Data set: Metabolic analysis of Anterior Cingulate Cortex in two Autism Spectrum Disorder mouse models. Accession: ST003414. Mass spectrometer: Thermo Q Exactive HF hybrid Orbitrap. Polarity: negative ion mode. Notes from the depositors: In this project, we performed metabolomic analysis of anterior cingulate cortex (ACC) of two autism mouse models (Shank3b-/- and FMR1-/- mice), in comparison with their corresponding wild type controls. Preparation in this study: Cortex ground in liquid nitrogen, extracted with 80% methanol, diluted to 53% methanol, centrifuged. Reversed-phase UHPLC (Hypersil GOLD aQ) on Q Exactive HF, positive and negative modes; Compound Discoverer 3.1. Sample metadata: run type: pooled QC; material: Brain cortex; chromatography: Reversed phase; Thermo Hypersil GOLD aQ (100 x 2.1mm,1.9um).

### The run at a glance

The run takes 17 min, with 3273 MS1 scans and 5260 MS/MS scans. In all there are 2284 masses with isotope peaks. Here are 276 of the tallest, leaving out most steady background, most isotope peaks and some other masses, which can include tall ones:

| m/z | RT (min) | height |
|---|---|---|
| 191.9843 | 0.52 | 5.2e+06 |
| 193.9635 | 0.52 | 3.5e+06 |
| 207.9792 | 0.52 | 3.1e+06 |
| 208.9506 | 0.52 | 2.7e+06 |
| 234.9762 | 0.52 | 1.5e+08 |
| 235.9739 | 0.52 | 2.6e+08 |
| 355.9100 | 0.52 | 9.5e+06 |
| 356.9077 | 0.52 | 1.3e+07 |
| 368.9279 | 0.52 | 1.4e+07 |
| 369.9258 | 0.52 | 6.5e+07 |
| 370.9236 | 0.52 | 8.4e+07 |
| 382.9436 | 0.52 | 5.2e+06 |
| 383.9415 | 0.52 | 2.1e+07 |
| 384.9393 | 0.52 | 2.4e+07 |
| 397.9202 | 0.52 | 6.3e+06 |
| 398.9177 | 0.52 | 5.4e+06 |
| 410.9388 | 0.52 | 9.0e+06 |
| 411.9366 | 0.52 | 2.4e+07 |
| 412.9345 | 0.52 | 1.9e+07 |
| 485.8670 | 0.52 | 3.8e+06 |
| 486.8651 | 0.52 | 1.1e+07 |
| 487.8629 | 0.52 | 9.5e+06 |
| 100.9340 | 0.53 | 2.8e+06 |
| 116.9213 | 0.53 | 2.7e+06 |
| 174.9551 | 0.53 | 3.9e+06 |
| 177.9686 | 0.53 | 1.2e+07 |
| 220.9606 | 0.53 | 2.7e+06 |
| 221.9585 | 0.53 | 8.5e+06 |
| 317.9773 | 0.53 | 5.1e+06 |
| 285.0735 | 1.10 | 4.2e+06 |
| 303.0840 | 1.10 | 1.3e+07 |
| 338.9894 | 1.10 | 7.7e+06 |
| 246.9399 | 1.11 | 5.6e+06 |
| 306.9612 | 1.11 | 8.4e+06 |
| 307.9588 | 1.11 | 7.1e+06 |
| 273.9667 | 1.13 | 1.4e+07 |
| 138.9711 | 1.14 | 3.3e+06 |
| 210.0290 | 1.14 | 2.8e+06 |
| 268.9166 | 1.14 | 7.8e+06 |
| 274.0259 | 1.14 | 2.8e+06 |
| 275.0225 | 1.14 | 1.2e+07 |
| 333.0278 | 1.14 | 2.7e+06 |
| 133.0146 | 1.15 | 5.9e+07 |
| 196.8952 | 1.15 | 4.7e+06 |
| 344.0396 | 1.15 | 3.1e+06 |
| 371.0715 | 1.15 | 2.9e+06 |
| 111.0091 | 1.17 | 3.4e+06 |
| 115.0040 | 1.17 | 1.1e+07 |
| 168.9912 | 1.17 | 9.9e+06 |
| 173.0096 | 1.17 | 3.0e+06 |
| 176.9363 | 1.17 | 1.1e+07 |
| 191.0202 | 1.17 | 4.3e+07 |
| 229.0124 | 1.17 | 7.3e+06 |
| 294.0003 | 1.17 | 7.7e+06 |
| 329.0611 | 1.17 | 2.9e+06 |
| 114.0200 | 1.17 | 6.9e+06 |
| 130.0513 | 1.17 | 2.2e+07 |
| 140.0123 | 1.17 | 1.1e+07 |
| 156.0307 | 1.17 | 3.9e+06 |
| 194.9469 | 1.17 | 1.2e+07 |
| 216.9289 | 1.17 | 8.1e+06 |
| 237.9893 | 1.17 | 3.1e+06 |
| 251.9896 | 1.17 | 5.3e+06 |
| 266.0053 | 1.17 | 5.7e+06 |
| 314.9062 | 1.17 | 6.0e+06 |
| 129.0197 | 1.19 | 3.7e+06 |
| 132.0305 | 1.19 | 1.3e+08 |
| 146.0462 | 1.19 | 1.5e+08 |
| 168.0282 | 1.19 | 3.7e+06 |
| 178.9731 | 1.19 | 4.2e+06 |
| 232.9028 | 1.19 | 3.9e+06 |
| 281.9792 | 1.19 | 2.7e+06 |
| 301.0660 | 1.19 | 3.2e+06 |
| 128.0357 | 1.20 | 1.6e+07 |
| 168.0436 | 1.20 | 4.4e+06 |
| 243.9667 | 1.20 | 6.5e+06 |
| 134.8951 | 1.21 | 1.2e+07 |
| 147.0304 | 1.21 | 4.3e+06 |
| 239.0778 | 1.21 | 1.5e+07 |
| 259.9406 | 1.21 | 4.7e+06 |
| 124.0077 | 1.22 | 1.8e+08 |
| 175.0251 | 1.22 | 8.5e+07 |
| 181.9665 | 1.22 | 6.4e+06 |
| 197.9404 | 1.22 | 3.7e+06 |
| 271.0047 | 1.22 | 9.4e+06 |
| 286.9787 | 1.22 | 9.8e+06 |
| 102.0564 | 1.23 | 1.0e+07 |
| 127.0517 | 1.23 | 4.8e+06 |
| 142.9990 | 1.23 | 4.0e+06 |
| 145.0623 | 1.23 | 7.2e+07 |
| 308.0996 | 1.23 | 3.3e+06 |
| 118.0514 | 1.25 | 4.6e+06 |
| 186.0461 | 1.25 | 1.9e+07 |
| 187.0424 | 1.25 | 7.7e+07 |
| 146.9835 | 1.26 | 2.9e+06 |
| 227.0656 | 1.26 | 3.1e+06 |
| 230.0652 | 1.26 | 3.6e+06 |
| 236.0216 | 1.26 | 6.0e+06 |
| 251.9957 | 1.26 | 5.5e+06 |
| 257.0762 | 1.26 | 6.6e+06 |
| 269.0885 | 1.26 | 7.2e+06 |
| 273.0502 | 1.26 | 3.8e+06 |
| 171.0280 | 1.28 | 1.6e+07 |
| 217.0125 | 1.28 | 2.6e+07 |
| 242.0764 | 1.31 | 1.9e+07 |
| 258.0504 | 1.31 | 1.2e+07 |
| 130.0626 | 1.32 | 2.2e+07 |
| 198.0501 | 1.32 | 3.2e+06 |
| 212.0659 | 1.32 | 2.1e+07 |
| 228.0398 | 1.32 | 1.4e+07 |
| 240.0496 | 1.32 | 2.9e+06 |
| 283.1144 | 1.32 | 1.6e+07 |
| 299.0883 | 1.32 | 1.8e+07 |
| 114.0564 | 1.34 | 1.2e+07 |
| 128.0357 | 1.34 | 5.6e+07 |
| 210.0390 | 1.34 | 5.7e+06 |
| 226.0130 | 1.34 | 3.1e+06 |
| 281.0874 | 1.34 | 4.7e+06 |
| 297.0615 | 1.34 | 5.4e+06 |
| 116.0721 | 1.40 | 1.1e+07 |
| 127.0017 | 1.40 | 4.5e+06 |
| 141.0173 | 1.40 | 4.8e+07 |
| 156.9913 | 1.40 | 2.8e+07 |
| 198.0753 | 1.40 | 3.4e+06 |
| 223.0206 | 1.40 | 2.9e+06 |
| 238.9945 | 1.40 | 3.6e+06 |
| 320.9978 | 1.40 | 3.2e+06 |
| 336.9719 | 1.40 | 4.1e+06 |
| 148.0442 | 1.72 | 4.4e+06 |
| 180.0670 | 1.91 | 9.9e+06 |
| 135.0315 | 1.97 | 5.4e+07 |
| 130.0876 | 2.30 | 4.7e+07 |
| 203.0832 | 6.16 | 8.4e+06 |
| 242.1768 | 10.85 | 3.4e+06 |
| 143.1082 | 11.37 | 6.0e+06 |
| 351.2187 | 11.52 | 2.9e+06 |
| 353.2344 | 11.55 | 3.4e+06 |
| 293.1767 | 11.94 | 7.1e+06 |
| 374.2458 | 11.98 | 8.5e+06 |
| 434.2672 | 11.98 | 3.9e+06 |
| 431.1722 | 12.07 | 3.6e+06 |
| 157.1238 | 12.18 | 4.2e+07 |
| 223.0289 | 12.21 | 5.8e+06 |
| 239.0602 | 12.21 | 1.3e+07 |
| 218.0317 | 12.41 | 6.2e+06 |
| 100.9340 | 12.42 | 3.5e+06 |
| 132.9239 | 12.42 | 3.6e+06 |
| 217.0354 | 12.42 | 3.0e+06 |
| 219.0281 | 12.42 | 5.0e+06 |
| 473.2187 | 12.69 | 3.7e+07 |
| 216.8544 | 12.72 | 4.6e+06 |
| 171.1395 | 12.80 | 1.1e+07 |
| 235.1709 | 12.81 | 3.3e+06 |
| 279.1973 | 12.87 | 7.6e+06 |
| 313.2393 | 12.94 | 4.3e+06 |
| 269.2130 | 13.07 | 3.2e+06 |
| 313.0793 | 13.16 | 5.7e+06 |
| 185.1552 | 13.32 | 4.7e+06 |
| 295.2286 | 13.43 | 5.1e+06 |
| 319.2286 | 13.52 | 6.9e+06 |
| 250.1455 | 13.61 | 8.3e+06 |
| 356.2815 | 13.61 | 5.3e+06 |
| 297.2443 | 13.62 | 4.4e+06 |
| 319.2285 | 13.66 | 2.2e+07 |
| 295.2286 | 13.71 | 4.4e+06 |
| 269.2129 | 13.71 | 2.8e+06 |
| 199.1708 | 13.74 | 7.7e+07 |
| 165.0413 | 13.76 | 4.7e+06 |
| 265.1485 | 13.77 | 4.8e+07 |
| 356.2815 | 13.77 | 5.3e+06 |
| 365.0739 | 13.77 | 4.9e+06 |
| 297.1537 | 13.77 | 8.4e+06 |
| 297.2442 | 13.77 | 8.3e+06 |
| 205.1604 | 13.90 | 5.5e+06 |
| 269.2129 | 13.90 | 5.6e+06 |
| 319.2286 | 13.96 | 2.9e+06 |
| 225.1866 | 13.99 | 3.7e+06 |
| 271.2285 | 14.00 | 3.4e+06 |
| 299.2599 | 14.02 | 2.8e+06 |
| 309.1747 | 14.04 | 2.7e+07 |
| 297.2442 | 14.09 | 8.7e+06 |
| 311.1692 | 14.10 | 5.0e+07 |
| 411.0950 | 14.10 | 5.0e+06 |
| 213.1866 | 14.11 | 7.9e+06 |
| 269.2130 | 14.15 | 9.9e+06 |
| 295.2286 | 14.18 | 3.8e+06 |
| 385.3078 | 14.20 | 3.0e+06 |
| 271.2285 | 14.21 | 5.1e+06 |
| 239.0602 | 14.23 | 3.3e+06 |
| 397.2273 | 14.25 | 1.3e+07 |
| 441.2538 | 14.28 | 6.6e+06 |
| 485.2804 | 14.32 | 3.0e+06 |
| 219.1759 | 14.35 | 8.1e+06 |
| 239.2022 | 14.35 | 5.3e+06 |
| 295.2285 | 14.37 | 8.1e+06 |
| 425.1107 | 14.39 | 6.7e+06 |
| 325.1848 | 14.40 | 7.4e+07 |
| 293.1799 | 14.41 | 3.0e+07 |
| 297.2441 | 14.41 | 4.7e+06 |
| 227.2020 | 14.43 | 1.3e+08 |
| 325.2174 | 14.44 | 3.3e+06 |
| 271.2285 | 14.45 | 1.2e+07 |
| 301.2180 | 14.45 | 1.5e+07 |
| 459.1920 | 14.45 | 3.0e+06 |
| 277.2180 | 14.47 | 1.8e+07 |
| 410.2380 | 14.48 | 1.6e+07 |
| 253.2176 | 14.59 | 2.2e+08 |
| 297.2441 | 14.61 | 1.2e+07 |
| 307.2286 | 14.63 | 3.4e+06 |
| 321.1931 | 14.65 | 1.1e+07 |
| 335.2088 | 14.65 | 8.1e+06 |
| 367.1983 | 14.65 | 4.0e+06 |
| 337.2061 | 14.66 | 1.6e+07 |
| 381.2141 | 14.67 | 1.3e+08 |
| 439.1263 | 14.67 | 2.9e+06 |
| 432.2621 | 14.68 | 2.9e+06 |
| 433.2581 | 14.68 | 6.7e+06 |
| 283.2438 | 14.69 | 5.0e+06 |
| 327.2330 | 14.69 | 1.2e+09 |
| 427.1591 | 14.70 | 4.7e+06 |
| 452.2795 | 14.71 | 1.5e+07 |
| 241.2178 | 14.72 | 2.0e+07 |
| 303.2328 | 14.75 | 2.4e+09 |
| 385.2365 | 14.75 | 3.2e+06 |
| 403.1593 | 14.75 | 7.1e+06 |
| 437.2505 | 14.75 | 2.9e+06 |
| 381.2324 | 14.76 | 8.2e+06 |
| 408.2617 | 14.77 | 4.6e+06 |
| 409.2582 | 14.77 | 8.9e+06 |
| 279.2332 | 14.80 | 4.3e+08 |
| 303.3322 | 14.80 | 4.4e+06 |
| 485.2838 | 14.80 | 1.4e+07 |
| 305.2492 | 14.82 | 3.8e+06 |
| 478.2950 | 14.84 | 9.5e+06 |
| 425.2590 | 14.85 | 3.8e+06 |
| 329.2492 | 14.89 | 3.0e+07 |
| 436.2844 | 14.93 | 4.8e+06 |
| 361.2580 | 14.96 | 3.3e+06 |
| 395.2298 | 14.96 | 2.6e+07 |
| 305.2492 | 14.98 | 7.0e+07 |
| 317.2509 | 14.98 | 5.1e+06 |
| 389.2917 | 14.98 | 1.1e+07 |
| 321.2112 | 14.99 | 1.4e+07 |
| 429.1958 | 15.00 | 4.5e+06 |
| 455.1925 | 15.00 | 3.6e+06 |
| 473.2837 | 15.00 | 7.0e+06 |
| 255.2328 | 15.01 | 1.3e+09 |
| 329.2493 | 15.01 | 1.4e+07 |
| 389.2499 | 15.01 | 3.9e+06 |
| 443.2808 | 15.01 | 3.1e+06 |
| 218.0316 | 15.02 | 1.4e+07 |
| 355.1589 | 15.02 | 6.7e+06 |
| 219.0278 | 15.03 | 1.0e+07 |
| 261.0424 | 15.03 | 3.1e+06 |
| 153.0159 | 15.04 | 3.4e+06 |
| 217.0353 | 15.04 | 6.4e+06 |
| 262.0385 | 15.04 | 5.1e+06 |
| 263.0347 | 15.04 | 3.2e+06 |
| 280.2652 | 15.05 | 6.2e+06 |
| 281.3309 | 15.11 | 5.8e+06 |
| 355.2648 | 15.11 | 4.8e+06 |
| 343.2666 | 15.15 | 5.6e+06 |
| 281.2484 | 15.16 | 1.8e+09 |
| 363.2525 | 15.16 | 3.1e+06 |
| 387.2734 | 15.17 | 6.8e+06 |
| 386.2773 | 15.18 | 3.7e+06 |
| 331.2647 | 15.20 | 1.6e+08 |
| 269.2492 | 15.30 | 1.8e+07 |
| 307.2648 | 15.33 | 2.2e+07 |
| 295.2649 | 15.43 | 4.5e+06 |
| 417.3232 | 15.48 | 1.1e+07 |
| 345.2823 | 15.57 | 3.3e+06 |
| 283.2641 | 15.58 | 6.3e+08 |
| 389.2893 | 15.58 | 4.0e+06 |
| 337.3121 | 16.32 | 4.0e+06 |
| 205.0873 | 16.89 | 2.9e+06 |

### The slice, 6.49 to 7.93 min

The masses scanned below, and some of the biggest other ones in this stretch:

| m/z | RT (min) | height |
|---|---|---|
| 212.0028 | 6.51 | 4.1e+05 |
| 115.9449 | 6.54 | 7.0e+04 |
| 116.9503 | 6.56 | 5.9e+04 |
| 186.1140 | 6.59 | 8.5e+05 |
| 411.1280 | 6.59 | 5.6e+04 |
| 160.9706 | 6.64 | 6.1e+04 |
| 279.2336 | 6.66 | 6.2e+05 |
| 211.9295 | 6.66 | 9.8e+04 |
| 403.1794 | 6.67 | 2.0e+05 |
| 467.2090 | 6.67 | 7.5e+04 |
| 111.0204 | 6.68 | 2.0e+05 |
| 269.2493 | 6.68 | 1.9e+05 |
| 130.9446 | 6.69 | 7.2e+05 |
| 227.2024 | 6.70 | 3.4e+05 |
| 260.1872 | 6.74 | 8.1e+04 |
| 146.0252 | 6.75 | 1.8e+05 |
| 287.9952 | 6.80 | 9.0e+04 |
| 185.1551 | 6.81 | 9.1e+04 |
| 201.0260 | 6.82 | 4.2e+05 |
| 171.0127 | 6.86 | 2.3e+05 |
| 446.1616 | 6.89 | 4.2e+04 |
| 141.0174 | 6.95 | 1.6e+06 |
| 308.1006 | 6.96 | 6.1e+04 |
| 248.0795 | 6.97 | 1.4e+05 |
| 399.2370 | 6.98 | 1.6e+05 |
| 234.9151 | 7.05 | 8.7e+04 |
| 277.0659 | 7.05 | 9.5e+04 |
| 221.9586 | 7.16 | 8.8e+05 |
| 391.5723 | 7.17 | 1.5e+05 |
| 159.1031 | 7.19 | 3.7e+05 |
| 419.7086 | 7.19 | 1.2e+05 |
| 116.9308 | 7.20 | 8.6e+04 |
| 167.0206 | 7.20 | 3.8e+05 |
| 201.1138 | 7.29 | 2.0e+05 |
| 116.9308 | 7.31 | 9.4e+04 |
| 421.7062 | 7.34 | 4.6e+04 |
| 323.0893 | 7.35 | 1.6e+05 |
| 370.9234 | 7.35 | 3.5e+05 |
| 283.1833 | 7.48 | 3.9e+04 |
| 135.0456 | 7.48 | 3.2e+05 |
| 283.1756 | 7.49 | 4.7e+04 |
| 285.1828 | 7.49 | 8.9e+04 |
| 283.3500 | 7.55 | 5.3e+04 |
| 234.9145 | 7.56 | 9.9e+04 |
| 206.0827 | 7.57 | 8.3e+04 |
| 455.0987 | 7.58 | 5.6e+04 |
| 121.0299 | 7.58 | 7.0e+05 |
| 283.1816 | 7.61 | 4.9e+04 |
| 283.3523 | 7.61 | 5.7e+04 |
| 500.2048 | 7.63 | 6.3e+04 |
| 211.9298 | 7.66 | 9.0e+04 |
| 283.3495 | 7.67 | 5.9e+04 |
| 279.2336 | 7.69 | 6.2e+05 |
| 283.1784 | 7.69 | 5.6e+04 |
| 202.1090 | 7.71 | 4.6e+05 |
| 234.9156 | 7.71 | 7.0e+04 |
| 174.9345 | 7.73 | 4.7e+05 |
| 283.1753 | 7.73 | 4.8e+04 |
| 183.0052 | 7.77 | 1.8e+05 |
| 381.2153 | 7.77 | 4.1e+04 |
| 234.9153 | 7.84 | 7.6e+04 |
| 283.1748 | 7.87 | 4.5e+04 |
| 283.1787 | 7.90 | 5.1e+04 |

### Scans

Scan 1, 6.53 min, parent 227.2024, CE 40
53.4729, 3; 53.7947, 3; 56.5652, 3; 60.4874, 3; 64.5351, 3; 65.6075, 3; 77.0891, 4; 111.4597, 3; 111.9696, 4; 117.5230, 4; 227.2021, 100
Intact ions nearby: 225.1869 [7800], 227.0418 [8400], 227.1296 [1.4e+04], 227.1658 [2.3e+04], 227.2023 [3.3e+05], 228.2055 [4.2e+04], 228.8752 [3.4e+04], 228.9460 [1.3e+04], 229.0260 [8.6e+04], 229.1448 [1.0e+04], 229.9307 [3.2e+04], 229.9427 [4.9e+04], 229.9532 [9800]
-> Tentative composition C14H27O2-. A better scan would help confirm this.

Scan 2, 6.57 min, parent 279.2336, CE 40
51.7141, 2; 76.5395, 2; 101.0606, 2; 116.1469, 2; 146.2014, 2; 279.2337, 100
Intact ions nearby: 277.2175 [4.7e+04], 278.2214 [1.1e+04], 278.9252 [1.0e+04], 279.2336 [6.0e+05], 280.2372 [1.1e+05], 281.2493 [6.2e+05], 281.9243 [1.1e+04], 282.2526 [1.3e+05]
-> Tentative composition C18H31O2-. A better scan would help confirm this.

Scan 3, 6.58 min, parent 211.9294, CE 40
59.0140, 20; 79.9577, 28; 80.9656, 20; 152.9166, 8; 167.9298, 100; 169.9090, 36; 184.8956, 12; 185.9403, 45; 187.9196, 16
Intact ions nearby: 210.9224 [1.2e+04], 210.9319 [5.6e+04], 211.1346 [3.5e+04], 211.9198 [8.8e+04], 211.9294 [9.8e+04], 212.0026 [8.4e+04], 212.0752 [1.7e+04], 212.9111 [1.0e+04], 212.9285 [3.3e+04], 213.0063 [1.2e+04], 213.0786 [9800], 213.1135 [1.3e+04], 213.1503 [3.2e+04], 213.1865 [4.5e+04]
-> Likely inorganic or metal-containing ion. Estimated probability 0.80. The spectrum may be mixed.

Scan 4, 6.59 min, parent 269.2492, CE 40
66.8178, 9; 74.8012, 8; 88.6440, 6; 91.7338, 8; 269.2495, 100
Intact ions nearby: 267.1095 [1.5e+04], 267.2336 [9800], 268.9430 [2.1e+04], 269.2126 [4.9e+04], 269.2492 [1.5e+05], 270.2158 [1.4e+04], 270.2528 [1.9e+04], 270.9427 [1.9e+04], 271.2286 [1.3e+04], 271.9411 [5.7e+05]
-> Tentative composition C17H33O2-. A better scan would help confirm this.

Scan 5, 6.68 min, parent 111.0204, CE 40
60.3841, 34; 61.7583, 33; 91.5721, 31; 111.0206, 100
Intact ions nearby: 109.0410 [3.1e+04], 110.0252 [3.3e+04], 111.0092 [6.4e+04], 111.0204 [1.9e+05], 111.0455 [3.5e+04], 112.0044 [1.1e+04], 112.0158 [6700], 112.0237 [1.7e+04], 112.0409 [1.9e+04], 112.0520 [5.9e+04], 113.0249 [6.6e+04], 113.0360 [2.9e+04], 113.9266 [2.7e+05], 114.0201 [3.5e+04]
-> Tentative composition C4H3N2O2-. A better scan would help confirm this.

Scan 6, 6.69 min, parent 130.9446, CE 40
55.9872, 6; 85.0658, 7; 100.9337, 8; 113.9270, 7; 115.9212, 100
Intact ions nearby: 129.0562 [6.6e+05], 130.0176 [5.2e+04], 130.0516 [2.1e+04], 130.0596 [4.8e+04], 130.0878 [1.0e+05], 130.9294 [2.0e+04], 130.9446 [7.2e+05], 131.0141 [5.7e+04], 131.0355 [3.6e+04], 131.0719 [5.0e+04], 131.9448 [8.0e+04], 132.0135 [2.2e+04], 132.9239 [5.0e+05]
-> Likely inorganic or metal-containing ion. Estimated probability 0.80.

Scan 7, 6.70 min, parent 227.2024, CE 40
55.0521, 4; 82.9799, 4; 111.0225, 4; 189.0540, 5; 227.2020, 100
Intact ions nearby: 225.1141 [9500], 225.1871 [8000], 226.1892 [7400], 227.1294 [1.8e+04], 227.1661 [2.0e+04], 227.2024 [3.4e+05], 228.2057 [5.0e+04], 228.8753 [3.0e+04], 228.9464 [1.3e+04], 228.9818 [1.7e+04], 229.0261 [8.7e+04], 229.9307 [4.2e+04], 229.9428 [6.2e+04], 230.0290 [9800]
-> Composition C14H27O2-; not identified further.

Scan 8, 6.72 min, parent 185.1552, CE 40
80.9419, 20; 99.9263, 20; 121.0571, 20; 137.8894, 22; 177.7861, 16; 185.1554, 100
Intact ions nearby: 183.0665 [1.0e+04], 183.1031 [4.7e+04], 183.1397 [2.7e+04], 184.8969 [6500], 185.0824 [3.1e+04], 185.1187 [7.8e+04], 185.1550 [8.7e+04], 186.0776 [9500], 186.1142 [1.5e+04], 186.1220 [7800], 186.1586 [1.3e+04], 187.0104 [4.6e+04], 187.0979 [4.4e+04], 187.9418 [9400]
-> Composition C11H21O2-; not identified further. The spectrum may be mixed.

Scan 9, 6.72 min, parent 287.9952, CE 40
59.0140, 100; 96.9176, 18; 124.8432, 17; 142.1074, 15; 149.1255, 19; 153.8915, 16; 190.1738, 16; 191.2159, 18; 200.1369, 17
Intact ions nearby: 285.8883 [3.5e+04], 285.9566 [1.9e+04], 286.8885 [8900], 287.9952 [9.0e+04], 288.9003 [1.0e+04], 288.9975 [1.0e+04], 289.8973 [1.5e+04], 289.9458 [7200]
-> Candidate ion formulas, none certain: C8H8N3O5P2-, score 0.11. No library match.

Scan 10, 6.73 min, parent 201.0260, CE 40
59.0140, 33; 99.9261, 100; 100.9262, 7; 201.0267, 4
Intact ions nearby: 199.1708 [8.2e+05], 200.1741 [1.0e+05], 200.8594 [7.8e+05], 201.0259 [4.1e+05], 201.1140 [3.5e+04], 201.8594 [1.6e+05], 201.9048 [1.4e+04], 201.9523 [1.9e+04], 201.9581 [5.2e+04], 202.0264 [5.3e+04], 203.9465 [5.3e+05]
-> Likely inorganic or metal-containing ion. Estimated probability 0.80. The spectrum may be mixed.

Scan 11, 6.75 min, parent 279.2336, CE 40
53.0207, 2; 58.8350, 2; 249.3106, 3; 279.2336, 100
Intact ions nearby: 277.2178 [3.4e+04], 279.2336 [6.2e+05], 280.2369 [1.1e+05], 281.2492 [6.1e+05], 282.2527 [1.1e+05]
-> Tentative composition C18H31O2-. A better scan would help confirm this.

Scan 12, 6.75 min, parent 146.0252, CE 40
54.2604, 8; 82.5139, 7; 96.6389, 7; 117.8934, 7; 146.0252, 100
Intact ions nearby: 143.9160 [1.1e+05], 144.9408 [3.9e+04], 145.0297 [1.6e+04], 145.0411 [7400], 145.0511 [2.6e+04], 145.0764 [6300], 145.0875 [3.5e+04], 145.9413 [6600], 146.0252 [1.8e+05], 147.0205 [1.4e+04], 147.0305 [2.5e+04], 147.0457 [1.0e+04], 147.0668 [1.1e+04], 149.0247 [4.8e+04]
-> Tentative composition C8H4NO2-. A better scan would help confirm this.

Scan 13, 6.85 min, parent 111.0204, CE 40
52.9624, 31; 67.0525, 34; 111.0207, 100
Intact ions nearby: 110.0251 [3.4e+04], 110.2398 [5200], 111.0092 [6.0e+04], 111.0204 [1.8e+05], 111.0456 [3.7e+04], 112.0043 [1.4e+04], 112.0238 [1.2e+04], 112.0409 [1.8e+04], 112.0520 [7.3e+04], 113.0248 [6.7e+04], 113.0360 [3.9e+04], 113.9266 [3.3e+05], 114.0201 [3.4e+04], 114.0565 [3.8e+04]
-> Tentative composition C4H3N2O2-. A better scan would help confirm this.

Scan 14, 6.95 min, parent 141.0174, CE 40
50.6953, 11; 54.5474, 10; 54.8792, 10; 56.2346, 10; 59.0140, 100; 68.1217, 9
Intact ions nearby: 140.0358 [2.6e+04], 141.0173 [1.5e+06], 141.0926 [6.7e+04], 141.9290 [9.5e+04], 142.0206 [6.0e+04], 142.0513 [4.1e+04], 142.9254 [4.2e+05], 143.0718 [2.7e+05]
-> Composition C2HN6O2-; not identified further. May be an in-source fragment.

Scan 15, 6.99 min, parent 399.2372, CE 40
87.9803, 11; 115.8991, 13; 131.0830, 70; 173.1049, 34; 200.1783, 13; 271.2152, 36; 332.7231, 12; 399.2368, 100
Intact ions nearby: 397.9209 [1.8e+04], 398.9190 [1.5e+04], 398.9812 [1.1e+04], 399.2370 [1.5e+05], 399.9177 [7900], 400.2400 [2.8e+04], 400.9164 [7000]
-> Ion C17H31N6O5-, likely [M-H]- of C17H32N6O5; structure open. Estimated probability 0.94.
Assigned peaks:
131.0830 C5H11N2O2-
173.1049 C6H13N4O2-
271.2152 C13H27N4O2-
399.2368 C17H31N6O5- (precursor)

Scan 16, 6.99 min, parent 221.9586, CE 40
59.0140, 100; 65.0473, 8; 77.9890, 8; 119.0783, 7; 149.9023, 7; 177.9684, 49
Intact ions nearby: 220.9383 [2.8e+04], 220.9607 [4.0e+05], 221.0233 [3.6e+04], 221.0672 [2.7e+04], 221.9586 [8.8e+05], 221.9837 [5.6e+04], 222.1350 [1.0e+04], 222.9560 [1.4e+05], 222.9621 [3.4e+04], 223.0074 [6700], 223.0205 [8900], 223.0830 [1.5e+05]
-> Neutral losses: CO2 to 177.9684. No formula scored well. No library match.

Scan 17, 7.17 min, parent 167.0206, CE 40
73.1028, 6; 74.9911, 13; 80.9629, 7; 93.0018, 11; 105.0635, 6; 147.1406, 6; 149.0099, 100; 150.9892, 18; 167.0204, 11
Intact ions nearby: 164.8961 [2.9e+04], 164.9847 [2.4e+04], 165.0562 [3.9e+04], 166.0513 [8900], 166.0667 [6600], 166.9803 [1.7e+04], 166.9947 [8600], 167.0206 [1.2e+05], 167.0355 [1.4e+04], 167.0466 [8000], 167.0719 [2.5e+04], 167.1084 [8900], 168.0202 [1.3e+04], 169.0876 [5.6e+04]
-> Neutral losses: H2O to 149.0099. Candidate ion formulas, none certain: C5H11O2S2-, score 0.64. The first would be C5H12O2S2 as [M-H]-. Assuming C5H11O2S2-: assigned product ions: 150.9892 C4H7O2S2-, 149.0099 C5H9OS2-, 93.0018 C2H5O2S-, 74.9911 C2H3OS-. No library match.

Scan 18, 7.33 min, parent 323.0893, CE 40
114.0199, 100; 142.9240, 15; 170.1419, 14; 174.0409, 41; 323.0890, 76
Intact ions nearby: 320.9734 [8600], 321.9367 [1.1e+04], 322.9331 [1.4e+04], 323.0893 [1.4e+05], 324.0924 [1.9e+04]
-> Tentative composition C14H15N2O7-. Estimated probability 0.54.
Assigned peaks:
114.0199 C4H4NO3-
174.0409 C6H8NO5-
323.0890 C14H15N2O7- (precursor)

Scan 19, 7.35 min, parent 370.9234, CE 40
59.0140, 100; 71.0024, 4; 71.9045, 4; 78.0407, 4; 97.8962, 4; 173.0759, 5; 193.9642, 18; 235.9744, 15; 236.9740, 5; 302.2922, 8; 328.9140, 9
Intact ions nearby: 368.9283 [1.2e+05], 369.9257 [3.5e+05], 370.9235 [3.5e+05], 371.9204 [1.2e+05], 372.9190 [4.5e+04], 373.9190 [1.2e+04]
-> Likely inorganic or metal-containing ion. Estimated probability 0.80.

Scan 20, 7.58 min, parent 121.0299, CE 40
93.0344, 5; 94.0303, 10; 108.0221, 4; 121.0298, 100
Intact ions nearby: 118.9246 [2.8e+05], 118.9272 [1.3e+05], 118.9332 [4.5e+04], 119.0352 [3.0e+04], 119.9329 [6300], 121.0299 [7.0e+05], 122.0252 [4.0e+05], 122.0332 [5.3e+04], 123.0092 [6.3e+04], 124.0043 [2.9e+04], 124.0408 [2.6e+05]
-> Ion C7H5O2-, likely [M-H]- of C7H6O2; structure open.

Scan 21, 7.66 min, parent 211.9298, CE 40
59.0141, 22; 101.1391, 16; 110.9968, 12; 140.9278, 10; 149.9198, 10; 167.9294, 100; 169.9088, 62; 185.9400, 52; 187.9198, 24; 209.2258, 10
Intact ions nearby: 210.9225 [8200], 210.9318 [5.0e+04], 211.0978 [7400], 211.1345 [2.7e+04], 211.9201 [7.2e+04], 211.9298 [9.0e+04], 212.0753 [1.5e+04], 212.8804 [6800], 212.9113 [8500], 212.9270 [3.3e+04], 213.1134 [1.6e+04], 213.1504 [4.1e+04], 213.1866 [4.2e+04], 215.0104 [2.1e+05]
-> Likely inorganic or metal-containing ion. Estimated probability 0.80.

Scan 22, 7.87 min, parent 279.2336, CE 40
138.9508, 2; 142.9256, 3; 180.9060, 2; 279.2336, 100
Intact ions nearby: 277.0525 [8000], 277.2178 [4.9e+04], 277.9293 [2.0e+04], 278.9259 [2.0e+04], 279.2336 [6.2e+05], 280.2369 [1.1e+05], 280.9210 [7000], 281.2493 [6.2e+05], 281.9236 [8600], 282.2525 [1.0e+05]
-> Tentative composition C18H31O2-.

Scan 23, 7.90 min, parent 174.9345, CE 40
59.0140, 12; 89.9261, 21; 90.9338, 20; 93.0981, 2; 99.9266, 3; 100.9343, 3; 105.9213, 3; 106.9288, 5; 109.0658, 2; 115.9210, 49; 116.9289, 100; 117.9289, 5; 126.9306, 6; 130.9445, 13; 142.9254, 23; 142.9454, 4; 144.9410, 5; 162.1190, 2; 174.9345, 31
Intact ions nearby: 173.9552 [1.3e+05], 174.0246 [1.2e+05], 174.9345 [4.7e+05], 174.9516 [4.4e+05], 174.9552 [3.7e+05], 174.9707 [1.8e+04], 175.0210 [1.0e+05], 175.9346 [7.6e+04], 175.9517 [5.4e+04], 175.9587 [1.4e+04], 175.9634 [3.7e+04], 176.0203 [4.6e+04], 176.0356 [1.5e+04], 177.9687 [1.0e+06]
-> Likely inorganic or metal-containing ion. Estimated probability 0.80. The spectrum may be mixed.

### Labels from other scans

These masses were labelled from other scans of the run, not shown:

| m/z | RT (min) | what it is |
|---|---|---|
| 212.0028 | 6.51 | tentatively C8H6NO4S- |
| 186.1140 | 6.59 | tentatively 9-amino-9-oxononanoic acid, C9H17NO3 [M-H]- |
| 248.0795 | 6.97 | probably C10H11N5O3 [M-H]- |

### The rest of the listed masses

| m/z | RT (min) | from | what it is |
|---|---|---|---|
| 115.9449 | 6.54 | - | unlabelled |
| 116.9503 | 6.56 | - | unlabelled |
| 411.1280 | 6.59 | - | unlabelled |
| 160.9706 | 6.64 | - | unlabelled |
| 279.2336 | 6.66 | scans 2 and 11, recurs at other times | tentatively C18H31O2- (perhaps background, or a peak's tail) |
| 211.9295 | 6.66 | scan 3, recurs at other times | probably an inorganic or metal-containing ion (perhaps background, or a peak's tail) |
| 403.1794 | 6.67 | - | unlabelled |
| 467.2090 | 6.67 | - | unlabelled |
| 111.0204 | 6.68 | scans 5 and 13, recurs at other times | tentatively C4H3N2O2- (perhaps background, or a peak's tail) |
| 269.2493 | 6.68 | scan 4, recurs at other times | tentatively C17H33O2- (perhaps background, or a peak's tail) |
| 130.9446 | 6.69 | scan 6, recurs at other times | probably an inorganic or metal-containing ion (perhaps background, or a peak's tail) |
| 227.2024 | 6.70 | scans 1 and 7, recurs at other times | tentatively C14H27O2- (perhaps background, or a peak's tail) |
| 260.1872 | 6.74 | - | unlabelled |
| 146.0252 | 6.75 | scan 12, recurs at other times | tentatively C8H4NO2- (perhaps background, or a peak's tail) |
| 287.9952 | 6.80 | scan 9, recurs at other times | unlabelled (perhaps background, or a peak's tail) |
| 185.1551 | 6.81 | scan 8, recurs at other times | probably C11H21O2- (the spectrum may be mixed) (perhaps background, or a peak's tail) |
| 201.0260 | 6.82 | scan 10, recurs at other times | probably an inorganic or metal-containing ion (perhaps background, or a peak's tail) |
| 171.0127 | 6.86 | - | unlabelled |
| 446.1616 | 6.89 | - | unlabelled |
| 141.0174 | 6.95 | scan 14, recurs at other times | probably C2HN6O2- (perhaps background, or a peak's tail) |
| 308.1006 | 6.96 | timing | probably [M+CH3COO]- of the molecule that gives 248.0795 (C10H11N5O3) |
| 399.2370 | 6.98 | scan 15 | probably C17H32N6O5 [M-H]- |
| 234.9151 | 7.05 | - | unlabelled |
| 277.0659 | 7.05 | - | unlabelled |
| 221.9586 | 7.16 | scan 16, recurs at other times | unlabelled (perhaps background, or a peak's tail) |
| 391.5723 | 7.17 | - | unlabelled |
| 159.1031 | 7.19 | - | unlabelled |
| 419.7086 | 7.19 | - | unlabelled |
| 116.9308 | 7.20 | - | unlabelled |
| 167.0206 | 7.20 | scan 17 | unlabelled |
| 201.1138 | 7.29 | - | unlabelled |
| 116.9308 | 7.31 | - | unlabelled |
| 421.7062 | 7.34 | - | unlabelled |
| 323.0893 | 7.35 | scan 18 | tentatively C14H15N2O7- |
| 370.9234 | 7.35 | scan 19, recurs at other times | probably an inorganic or metal-containing ion (perhaps background, or a peak's tail) |
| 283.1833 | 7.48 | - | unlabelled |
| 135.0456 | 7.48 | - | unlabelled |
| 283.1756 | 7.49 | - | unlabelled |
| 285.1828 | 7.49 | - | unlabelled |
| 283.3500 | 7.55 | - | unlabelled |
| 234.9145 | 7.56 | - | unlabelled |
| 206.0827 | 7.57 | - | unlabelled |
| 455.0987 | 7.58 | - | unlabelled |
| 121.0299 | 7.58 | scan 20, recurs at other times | probably C7H6O2 [M-H]- (perhaps background, or a peak's tail) |
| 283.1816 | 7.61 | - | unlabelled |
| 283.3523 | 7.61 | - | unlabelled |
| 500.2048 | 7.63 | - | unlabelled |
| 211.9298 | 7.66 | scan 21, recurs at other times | probably an inorganic or metal-containing ion (perhaps background, or a peak's tail) |
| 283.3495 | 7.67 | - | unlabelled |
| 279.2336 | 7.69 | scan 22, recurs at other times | tentatively C18H31O2- (perhaps background, or a peak's tail) |
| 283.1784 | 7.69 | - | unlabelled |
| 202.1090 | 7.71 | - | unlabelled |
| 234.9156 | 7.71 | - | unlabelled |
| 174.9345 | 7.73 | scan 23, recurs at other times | probably an inorganic or metal-containing ion (perhaps background, or a peak's tail) |
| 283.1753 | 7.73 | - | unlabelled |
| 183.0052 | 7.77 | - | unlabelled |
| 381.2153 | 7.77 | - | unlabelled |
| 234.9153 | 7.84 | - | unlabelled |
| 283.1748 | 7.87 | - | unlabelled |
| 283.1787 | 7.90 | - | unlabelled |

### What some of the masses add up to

- At 6.97 min, 2 masses probably come from one molecule, C10H11N5O3: 248.0795 [M-H]- and 308.1006 [M+CH3COO]-.